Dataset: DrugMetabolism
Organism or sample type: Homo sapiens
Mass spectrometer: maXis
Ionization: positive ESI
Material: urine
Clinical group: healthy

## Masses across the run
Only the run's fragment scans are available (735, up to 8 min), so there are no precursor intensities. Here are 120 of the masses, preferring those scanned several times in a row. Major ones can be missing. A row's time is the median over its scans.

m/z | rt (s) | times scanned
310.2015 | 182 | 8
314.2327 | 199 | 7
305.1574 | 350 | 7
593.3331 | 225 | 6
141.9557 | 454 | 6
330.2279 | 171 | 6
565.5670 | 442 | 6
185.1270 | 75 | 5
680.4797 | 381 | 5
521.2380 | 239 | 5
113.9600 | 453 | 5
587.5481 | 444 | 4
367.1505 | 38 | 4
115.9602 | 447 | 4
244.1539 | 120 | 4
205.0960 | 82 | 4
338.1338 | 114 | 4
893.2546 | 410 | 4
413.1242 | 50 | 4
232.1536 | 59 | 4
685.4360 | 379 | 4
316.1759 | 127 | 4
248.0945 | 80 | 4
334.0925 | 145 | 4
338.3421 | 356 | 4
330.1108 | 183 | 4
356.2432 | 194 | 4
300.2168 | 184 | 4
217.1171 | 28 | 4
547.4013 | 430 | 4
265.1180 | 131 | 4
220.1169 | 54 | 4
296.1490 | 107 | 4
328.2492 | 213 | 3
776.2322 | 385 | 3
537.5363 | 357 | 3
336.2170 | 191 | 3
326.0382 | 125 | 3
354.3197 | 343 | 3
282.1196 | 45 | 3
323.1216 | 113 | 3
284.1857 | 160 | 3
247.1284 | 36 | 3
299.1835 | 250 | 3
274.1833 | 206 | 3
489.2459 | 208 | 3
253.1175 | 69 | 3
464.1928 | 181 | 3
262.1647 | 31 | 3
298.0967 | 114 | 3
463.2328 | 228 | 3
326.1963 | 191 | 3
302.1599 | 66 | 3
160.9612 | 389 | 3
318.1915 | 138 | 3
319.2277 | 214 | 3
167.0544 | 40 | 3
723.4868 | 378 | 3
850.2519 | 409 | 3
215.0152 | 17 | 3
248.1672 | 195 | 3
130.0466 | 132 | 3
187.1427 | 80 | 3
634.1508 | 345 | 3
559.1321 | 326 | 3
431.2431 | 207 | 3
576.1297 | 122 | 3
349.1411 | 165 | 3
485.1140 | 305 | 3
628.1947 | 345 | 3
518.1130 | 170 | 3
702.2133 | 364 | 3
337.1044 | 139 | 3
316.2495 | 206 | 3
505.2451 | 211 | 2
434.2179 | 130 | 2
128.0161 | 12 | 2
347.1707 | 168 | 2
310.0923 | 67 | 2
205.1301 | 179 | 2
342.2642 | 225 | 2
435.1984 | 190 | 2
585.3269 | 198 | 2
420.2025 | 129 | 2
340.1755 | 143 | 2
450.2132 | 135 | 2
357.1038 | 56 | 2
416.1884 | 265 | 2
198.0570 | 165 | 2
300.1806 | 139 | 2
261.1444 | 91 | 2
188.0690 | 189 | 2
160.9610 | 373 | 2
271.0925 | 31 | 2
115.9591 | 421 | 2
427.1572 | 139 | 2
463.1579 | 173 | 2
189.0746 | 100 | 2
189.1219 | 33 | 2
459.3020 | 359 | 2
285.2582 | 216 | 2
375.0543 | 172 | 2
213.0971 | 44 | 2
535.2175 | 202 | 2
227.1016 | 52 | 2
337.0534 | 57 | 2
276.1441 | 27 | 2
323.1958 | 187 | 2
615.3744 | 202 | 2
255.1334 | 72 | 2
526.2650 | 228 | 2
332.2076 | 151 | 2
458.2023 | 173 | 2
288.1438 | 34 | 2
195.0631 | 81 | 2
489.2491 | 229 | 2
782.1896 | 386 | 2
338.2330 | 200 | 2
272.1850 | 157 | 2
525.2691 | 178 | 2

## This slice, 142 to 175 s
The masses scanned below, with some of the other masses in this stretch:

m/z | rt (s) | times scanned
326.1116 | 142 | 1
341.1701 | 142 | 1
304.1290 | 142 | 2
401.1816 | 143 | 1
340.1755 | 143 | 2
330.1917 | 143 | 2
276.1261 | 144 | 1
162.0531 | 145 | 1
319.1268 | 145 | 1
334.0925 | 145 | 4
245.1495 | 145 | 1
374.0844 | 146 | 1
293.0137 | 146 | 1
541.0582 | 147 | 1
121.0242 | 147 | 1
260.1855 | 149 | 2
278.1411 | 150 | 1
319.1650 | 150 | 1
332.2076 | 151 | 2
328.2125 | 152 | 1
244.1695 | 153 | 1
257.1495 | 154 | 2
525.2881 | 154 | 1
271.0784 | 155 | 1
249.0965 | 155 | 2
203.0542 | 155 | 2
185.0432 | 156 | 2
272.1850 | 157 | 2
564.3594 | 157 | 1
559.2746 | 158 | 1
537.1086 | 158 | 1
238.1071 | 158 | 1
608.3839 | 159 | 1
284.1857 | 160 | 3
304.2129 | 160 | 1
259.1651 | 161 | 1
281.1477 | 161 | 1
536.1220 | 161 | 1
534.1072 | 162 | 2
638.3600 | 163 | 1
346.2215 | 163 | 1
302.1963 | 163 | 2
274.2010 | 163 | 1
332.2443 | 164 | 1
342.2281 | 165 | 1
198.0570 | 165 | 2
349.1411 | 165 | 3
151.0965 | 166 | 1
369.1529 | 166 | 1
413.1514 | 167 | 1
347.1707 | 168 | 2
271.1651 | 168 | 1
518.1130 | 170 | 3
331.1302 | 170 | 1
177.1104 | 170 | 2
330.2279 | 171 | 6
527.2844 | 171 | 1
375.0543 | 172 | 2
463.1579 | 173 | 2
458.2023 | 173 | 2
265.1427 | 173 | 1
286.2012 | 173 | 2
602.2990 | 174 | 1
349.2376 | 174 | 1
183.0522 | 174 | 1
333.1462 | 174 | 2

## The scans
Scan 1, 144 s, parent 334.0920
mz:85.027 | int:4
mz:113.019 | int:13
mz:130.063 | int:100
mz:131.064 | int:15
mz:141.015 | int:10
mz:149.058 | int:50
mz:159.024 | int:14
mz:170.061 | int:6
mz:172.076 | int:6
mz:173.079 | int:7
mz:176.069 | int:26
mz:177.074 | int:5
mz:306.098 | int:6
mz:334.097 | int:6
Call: Best ion formula, uncertain: C16H16NO7+.
Peak assignments: 306.098 = C15H16NO6+ (loss of CO); 176.069 = C10H10NO2+ (loss of C6H6O5); 172.076 = C11H10NO+ (loss of C5H6O6); 149.058 = C9H9O2+ (loss of C7H7NO5); 85.027 = C4H5O2+

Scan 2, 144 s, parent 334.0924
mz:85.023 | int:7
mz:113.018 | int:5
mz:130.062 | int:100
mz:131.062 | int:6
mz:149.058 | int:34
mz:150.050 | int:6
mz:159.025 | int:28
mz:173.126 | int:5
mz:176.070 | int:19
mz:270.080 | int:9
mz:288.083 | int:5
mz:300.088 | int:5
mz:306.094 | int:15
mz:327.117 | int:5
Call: Best ion formula, uncertain: C16H16NO7+.
Peak assignments: 306.094 = C15H16NO6+ (loss of CO); 288.083 = C15H14NO5+ (loss of CH2O2); 176.070 = C10H10NO2+ (loss of C6H6O5); 149.058 = C9H9O2+ (loss of C7H7NO5)

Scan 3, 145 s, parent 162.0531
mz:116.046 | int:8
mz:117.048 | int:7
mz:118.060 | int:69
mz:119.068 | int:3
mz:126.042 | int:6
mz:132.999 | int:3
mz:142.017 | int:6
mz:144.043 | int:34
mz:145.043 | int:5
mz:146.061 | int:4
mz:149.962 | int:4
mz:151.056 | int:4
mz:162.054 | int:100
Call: Best ion formula, uncertain: C9H8NO2+. A better scan would help confirm this.

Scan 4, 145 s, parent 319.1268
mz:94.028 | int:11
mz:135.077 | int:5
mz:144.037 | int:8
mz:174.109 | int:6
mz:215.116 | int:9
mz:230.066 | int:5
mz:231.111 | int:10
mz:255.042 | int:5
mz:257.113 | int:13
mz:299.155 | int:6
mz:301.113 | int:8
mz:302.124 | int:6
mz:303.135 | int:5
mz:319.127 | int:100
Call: Best ion formula, uncertain: C14H20N2NaO5+. A better scan would help confirm this.
Peak assignments: 319.127 = C14H20N2NaO5+ precursor; 301.113 = C14H18N2NaO4+ (loss of H2O); 94.028 = C5H4NO+

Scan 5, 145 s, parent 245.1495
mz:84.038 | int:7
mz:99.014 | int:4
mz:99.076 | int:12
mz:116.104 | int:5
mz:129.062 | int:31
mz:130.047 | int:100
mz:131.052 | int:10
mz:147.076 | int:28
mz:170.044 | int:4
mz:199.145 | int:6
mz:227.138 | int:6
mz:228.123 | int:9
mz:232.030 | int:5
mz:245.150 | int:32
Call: Composition C11H21N2O4+; not identified further. Much of the strong signal is not assigned to this ion.

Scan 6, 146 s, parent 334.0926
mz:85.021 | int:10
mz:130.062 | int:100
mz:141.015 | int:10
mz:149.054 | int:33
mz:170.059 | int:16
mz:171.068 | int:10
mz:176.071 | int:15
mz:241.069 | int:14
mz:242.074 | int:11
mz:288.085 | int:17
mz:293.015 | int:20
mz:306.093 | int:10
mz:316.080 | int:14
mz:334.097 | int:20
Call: Best ion formula, uncertain: C16H16NO7+.
Peak assignments: 316.080 = C16H14NO6+ (loss of H2O); 306.093 = C15H16NO6+ (loss of CO); 288.085 = C15H14NO5+ (loss of CH2O2); 241.069 = C11H13O6+ (loss of C5H3NO); 176.071 = C10H10NO2+ (loss of C6H6O5); 170.059 = C11H8NO+ (loss of C5H8O6)

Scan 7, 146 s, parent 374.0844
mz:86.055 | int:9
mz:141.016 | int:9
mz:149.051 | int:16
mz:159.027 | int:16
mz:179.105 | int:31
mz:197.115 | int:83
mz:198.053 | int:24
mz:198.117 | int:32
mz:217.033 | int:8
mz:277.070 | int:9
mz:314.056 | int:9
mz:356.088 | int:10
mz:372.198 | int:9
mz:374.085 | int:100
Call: Best ion formula, uncertain: C16H17NNaO8+. A better scan would help confirm this.

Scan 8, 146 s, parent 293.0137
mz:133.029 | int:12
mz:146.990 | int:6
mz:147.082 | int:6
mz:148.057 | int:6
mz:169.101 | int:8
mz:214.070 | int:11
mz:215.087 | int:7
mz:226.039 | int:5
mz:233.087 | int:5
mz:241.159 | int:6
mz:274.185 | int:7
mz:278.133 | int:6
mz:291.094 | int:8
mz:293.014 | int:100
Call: Composition C9H10N4NaO2S2+; not identified further. Another ion of the same compound would help confirm this.

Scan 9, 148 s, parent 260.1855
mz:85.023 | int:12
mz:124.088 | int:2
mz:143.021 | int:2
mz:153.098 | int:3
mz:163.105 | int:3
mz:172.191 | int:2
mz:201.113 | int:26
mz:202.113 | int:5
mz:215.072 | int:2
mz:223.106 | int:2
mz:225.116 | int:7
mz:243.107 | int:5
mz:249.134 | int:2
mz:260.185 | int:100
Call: Best ion formula, uncertain: C13H26NO4+. A better scan would help confirm this.

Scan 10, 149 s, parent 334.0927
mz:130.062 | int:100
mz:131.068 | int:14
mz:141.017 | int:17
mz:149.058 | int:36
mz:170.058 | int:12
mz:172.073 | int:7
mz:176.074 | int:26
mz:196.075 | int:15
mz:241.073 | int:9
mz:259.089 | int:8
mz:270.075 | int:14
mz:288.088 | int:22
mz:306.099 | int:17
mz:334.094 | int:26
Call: Best ion formula, uncertain: C16H16NO7+.
Peak assignments: 334.094 = C16H16NO7+ precursor; 288.088 = C15H14NO5+ (loss of CH2O2); 270.075 = C15H12NO4+ (loss of CH2O2 + H2O); 196.075 = C13H10NO+ (loss of C3H6O6); 172.073 = C11H10NO+ (loss of C5H6O6); 170.058 = C11H8NO+ (loss of C5H8O6); 149.058 = C9H9O2+ (loss of C7H7NO5); 141.017 = C6H5O4+ (loss of C10H11NO3)

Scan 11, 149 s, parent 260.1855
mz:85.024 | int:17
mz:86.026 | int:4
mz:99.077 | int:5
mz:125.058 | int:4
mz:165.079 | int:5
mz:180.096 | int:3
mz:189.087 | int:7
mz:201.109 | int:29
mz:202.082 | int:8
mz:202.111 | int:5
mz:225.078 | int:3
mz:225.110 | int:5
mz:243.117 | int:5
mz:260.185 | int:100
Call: Best ion formula, uncertain: C13H26NO4+.

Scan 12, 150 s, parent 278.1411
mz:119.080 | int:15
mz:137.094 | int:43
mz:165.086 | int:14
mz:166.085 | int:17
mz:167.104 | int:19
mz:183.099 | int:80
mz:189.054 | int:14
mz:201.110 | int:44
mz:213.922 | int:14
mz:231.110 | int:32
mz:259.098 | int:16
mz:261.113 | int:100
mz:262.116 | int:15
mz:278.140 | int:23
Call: C12H24NO4S+; most likely C12H20O4S as [M+NH4]+. No structure assigned. A better scan would help confirm this.
Peak assignments: 278.140 = C12H24NO4S+ precursor; 261.113 = C12H21O4S+ (loss of NH3); 201.110 = C10H17O4+ (loss of C2H7NS); 183.099 = C10H15O3+; 167.104 = C10H15O2+; 166.085 = C9H12NO2+

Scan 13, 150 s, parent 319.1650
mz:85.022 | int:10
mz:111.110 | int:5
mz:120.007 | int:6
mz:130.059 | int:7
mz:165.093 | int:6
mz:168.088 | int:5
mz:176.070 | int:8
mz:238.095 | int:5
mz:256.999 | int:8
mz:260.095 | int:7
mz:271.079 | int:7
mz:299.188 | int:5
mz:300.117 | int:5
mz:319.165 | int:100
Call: Best ion formula, uncertain: C17H23N2O4+. A better scan would help confirm this.

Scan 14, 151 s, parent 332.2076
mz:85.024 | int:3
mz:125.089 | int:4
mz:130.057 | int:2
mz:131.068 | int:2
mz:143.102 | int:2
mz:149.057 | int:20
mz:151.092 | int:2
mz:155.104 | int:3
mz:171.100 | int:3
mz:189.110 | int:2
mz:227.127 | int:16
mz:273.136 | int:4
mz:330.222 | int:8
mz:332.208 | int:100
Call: Best ion formula, uncertain: C16H30NO6+. A better scan would help confirm this.

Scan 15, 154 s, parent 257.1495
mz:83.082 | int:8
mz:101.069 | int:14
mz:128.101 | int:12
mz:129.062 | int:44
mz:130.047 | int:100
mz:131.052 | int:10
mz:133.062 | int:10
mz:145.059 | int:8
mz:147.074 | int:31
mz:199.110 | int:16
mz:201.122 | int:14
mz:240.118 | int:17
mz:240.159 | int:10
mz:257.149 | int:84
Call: Composition C12H21N2O4+; not identified further. Much of the strong signal is not assigned to this ion.

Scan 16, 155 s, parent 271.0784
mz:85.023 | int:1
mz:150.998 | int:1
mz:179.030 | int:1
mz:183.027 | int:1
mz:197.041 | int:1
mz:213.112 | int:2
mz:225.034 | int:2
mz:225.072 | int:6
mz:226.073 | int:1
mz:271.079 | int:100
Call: C10H16NaO7+; most likely C10H16O7 as [M+Na]+. No structure assigned. Likely class: Carboxylic acids and derivatives.
Chance of each structure for C10H16O7 [M+Na]+: CCOC(=O)CC(O)(CC(=O)OCC)C(=O)O, p=40%; 5-ethoxy-3-ethoxycarbonyl-3-hydroxy-5-oxopentanoic acid, CCOC(=O)CC(O)(CC(=O)O)C(=O)OCC, p=18%; other, p=42%
Peak assignments: 271.079 = C10H16NaO7+ precursor; 225.072 = C9H14NaO5+ (loss of CH2O2); 225.034 = C8H10NaO6+ (loss of C2H6O); 197.041 = C7H10NaO5+ (loss of C3H6O2); 179.030 = C7H8NaO4+ (loss of C3H8O3); 150.998 = C5H4NaO4+ (loss of C5H12O3)

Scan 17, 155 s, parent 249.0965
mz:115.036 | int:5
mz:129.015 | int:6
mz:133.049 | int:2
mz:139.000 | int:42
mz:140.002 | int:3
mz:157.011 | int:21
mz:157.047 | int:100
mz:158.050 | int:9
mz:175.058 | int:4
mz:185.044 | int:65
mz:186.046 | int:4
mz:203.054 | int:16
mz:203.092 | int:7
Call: Comes out with scan 16, and the two masses fit one molecule, C10H16O7, as [M+Na]+ there and [M+H]+ here. So this ion is probably C10H17O7+.
Peak assignments: 203.092 = C9H15O5+ (loss of CH2O2); 203.054 = C8H11O6+ (loss of C2H6O); 185.044 = C8H9O5+; 175.058 = C7H11O5+ (loss of C3H6O2); 157.047 = C7H9O4+ (loss of C3H8O3)

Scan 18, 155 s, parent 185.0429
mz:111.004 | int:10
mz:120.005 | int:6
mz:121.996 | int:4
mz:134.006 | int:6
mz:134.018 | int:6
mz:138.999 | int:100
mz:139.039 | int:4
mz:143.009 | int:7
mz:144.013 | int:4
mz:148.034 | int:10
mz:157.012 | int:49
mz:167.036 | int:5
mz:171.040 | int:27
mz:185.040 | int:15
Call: Best ion formula, uncertain: C8H9O5+. Another ion of the same compound would help confirm this. Much of the strong signal is not assigned to this ion.

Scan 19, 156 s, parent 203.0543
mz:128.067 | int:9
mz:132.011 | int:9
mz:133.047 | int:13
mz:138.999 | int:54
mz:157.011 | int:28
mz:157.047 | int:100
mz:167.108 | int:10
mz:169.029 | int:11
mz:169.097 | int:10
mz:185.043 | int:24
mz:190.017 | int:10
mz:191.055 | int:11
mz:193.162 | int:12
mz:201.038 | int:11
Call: Best ion formula, uncertain: C8H11O6+.
Peak assignments: 185.043 = C8H9O5+ (loss of H2O); 157.047 = C7H9O4+ (loss of CH2O2); 157.011 = C6H5O5+ (loss of C2H6O); 133.047 = C5H9O4+ (loss of C3H2O2)

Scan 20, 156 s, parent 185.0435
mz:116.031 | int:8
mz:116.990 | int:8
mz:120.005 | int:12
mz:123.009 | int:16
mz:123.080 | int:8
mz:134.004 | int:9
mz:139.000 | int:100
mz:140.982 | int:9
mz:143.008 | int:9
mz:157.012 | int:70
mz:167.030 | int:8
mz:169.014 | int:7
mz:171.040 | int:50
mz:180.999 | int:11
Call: Best ion formula, uncertain: C8H9O5+. Another ion of the same compound would help confirm this. Much of the strong signal is not assigned to this ion.

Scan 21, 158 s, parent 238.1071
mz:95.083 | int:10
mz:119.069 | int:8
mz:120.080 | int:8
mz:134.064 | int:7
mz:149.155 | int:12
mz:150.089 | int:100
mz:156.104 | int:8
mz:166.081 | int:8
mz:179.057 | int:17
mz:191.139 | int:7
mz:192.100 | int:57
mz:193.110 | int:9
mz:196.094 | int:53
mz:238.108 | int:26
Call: C12H16NO4+; most likely C12H15NO4 as [M+H]+. No structure assigned. Likely class: Carboxylic acids and derivatives.
Chance of each structure for C12H15NO4 [M+H]+: N-Acetyl-O-methyltyrosine, COc1ccc(CC(NC(C)=O)C(=O)O)cc1, p=33%; 2-acetamido-3-(2-methoxyphenyl)propanoic acid, COc1ccccc1CC(NC(C)=O)C(=O)O, p=3%; 2-acetamido-3-(3-methoxyphenyl)propanoic acid, COc1cccc(CC(NC(C)=O)C(=O)O)c1 (in silico), p=3%; other, p=61%
Peak assignments: 238.108 = C12H16NO4+ precursor; 196.094 = C10H14NO3+ (loss of C2H2O); 192.100 = C11H14NO2+ (loss of CH2O2); 150.089 = C9H12NO+ (loss of C3H4O3); 120.080 = C8H10N+ (loss of C4H6O4); 119.069 = C5H11O3+ (loss of C7H5NO)

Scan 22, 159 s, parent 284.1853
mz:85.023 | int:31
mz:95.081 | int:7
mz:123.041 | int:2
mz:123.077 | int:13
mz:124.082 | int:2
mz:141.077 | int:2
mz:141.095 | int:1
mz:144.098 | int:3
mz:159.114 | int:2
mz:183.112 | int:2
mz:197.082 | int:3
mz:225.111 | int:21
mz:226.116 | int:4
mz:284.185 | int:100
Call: Composition C15H26NO4+; not identified further.

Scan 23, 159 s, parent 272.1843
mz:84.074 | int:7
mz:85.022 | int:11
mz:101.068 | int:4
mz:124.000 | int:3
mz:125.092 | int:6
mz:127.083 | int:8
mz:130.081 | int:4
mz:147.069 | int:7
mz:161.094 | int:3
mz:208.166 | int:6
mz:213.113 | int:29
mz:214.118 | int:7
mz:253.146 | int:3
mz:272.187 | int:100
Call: Composition C14H26NO4+; not identified further. A better scan would help confirm this.

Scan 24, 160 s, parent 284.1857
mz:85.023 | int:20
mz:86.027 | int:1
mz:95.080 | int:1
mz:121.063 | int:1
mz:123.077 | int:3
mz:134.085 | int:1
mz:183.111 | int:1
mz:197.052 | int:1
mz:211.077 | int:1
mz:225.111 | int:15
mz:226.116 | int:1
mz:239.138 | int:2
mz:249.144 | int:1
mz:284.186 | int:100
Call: Composition C15H26NO4+; not identified further.

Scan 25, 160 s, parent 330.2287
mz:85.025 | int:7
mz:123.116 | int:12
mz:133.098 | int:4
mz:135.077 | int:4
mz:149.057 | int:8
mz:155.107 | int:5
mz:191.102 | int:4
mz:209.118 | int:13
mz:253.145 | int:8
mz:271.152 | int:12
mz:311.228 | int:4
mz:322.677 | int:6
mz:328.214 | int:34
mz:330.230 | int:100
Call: Best ion formula, uncertain: C17H32NO5+. A better scan would help confirm this.

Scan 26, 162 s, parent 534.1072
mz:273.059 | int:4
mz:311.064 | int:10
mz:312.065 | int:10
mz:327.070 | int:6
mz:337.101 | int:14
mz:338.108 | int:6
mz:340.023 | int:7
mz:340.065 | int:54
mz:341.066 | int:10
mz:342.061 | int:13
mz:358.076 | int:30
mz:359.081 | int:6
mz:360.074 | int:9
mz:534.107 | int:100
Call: Best ion formula, uncertain: C24H22ClFN3O8+.
Peak assignments: 534.107 = C24H22ClFN3O8+ precursor; 358.076 = C18H14ClFN3O2+ (loss of C6H8O6)

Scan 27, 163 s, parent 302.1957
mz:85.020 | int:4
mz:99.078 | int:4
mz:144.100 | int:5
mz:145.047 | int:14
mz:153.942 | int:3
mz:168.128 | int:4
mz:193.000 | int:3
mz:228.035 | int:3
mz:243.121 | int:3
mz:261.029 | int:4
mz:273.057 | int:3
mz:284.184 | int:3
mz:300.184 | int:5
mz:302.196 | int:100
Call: Best ion formula, uncertain: C15H28NO5+. A better scan would help confirm this.

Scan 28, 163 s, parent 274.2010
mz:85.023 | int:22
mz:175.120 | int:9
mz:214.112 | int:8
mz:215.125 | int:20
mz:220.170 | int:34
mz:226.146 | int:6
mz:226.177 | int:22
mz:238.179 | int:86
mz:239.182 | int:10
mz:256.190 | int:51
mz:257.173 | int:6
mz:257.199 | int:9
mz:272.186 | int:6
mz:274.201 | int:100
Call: C14H28NO4+; most likely C14H27NO4 as [M+H]+. No structure assigned.
Peak assignments: 274.201 = C14H28NO4+ precursor; 257.173 = C14H25O4+ (loss of NH3); 256.190 = C14H26NO3+ (loss of H2O); 238.179 = C14H24NO2+ (loss of 2 H2O); 226.177 = C13H24NO2+ (loss of CH4O2); 220.170 = C14H22NO+ (loss of 3 H2O); 215.125 = C11H19O4+ (loss of C3H9N)

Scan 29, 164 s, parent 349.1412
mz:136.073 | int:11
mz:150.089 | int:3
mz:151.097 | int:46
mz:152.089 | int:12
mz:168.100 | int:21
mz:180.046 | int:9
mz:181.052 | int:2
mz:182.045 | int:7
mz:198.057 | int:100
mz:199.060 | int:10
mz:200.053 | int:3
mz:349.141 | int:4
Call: Best ion formula, uncertain: C20H22NaO4+. Another ion of the same compound would help confirm this. Much of the strong signal is not assigned to this ion.

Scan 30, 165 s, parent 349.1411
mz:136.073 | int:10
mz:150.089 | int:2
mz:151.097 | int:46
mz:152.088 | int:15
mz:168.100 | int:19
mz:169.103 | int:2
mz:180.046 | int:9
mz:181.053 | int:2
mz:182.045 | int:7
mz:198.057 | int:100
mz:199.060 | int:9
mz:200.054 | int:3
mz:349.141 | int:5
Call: Best ion formula, uncertain: C20H22NaO4+. Another ion of the same compound would help confirm this. Much of the strong signal is not assigned to this ion.

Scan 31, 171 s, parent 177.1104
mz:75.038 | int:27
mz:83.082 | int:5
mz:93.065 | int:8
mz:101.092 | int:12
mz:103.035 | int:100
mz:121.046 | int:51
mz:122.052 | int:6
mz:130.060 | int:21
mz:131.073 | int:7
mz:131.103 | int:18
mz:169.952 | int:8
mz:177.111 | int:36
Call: Composition C8H17O4+; not identified further. A better scan would help confirm this. Much of the strong signal is not assigned to this ion.

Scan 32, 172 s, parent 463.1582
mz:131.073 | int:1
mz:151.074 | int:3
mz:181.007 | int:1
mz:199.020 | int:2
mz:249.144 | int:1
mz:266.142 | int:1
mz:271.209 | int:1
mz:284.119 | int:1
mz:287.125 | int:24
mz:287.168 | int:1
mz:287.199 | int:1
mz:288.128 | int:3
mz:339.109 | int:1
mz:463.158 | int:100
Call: C21H28NaO10+; most likely C21H28O10 as [M+Na]+. No structure assigned.
Chance of each structure for C21H28O10 [M+Na]+: gamma-CEHC glucuronide, Cc1c(OC2OC(C(=O)O)C(O)C(O)C2O)cc2c(c1C)OC(C)(CCC(=O)O)CC2, p=44%; other, p=56%
Peak assignments: 463.158 = C21H28NaO10+ precursor; 199.020 = C6H8NaO6+; 151.074 = C9H11O2+

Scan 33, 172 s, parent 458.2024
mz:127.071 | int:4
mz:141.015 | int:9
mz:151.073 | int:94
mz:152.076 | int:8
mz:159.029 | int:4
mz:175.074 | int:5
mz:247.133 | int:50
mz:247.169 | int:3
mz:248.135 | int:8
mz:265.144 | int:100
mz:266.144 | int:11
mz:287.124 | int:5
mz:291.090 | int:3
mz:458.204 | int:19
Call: Appears at about the same time as scan 32, and the two masses fit one molecule, C21H28O10, as [M+Na]+ there and [M+NH4]+ here. That would make the ion C21H32NO10+.
Chance of each structure for C21H28O10 [M+NH4]+: gamma-CEHC glucuronide, Cc1c(OC2OC(C(=O)O)C(O)C(O)C2O)cc2c(c1C)OC(C)(CCC(=O)O)CC2, p=45%; other, p=55%
Peak assignments: 458.204 = C21H32NO10+ precursor; 265.144 = C15H21O4+ (loss of C6H11NO6); 247.133 = C15H19O3+; 175.074 = C11H11O2+; 159.029 = C6H7O5+

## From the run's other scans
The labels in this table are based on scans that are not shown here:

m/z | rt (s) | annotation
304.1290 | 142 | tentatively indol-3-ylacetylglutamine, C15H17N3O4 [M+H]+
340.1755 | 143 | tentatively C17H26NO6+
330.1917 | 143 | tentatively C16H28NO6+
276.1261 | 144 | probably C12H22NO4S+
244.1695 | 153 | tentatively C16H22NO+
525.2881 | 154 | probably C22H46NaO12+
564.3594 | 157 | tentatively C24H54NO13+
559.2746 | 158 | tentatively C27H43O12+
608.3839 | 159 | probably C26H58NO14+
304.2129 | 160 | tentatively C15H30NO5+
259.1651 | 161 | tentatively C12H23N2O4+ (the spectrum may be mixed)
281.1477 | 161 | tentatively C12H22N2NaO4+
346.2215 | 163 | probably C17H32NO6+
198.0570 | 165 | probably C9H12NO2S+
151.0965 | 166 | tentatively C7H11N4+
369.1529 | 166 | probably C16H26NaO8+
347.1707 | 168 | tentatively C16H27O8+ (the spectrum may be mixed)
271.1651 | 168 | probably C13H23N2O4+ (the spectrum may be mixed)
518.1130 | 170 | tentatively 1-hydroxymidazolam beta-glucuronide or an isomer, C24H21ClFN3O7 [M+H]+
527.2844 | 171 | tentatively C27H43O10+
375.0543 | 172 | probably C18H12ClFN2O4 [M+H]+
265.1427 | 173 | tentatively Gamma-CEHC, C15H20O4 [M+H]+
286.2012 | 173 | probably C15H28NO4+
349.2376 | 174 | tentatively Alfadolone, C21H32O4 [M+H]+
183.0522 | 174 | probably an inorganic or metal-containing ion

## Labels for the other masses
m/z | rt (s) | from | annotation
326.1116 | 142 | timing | probably [M+Na]+ of the molecule that gives 304.1290 (tentatively indol-3-ylacetylglutamine)
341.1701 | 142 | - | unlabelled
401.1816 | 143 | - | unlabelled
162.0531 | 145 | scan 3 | tentatively C9H8NO2+
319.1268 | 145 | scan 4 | tentatively C14H20N2NaO5+
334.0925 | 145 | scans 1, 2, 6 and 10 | tentatively C16H16NO7+
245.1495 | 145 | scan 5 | probably C11H21N2O4+ (the spectrum may be mixed)
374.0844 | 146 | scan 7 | tentatively C16H17NNaO8+
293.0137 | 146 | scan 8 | probably C9H10N4NaO2S2+
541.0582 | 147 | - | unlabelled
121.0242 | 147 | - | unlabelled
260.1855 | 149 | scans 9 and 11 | tentatively C13H26NO4+
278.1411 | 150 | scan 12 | probably C12H20O4S [M+NH4]+
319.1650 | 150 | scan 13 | tentatively C17H23N2O4+
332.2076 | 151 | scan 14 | tentatively C16H30NO6+
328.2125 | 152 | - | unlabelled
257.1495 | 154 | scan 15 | probably C12H21N2O4+ (the spectrum may be mixed)
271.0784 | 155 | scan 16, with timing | probably [M+Na]+ of the molecule that gives 249.0965 (C10H16O7)
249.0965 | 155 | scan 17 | probably C10H16O7 [M+H]+
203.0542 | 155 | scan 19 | tentatively C8H11O6+
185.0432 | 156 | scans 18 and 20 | tentatively C8H9O5+ (the spectrum may be mixed)
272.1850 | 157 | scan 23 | probably C14H26NO4+
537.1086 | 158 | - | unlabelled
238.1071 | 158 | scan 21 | probably C12H15NO4 [M+H]+
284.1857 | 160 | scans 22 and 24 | probably C15H26NO4+
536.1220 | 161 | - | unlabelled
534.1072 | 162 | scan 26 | tentatively C24H22ClFN3O8+
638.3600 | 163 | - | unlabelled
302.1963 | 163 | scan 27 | tentatively C15H28NO5+
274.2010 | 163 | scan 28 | probably C14H27NO4 [M+H]+
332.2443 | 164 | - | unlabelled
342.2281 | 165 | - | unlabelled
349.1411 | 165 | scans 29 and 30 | tentatively C20H22NaO4+ (the spectrum may be mixed)
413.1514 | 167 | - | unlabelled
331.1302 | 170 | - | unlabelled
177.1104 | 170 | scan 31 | probably C8H17O4+ (the spectrum may be mixed)
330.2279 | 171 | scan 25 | tentatively C17H32NO5+
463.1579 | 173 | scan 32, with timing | probably [M+Na]+ of the molecule that gives 458.2023 (C21H28O10)
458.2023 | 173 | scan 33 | probably C21H28O10 [M+NH4]+
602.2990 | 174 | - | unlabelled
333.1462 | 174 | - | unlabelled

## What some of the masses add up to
- At 142 s, 2 masses probably come from one molecule, tentatively indol-3-ylacetylglutamine (C15H17N3O4): 304.1290 [M+H]+ and 326.1116 [M+Na]+.
- At 155 s, 2 masses probably come from one molecule, C10H16O7: 249.0965 [M+H]+ and 271.0784 [M+Na]+.
- At 173 s, 2 masses probably come from one molecule, C21H28O10: 458.2023 [M+NH4]+ and 463.1579 [M+Na]+.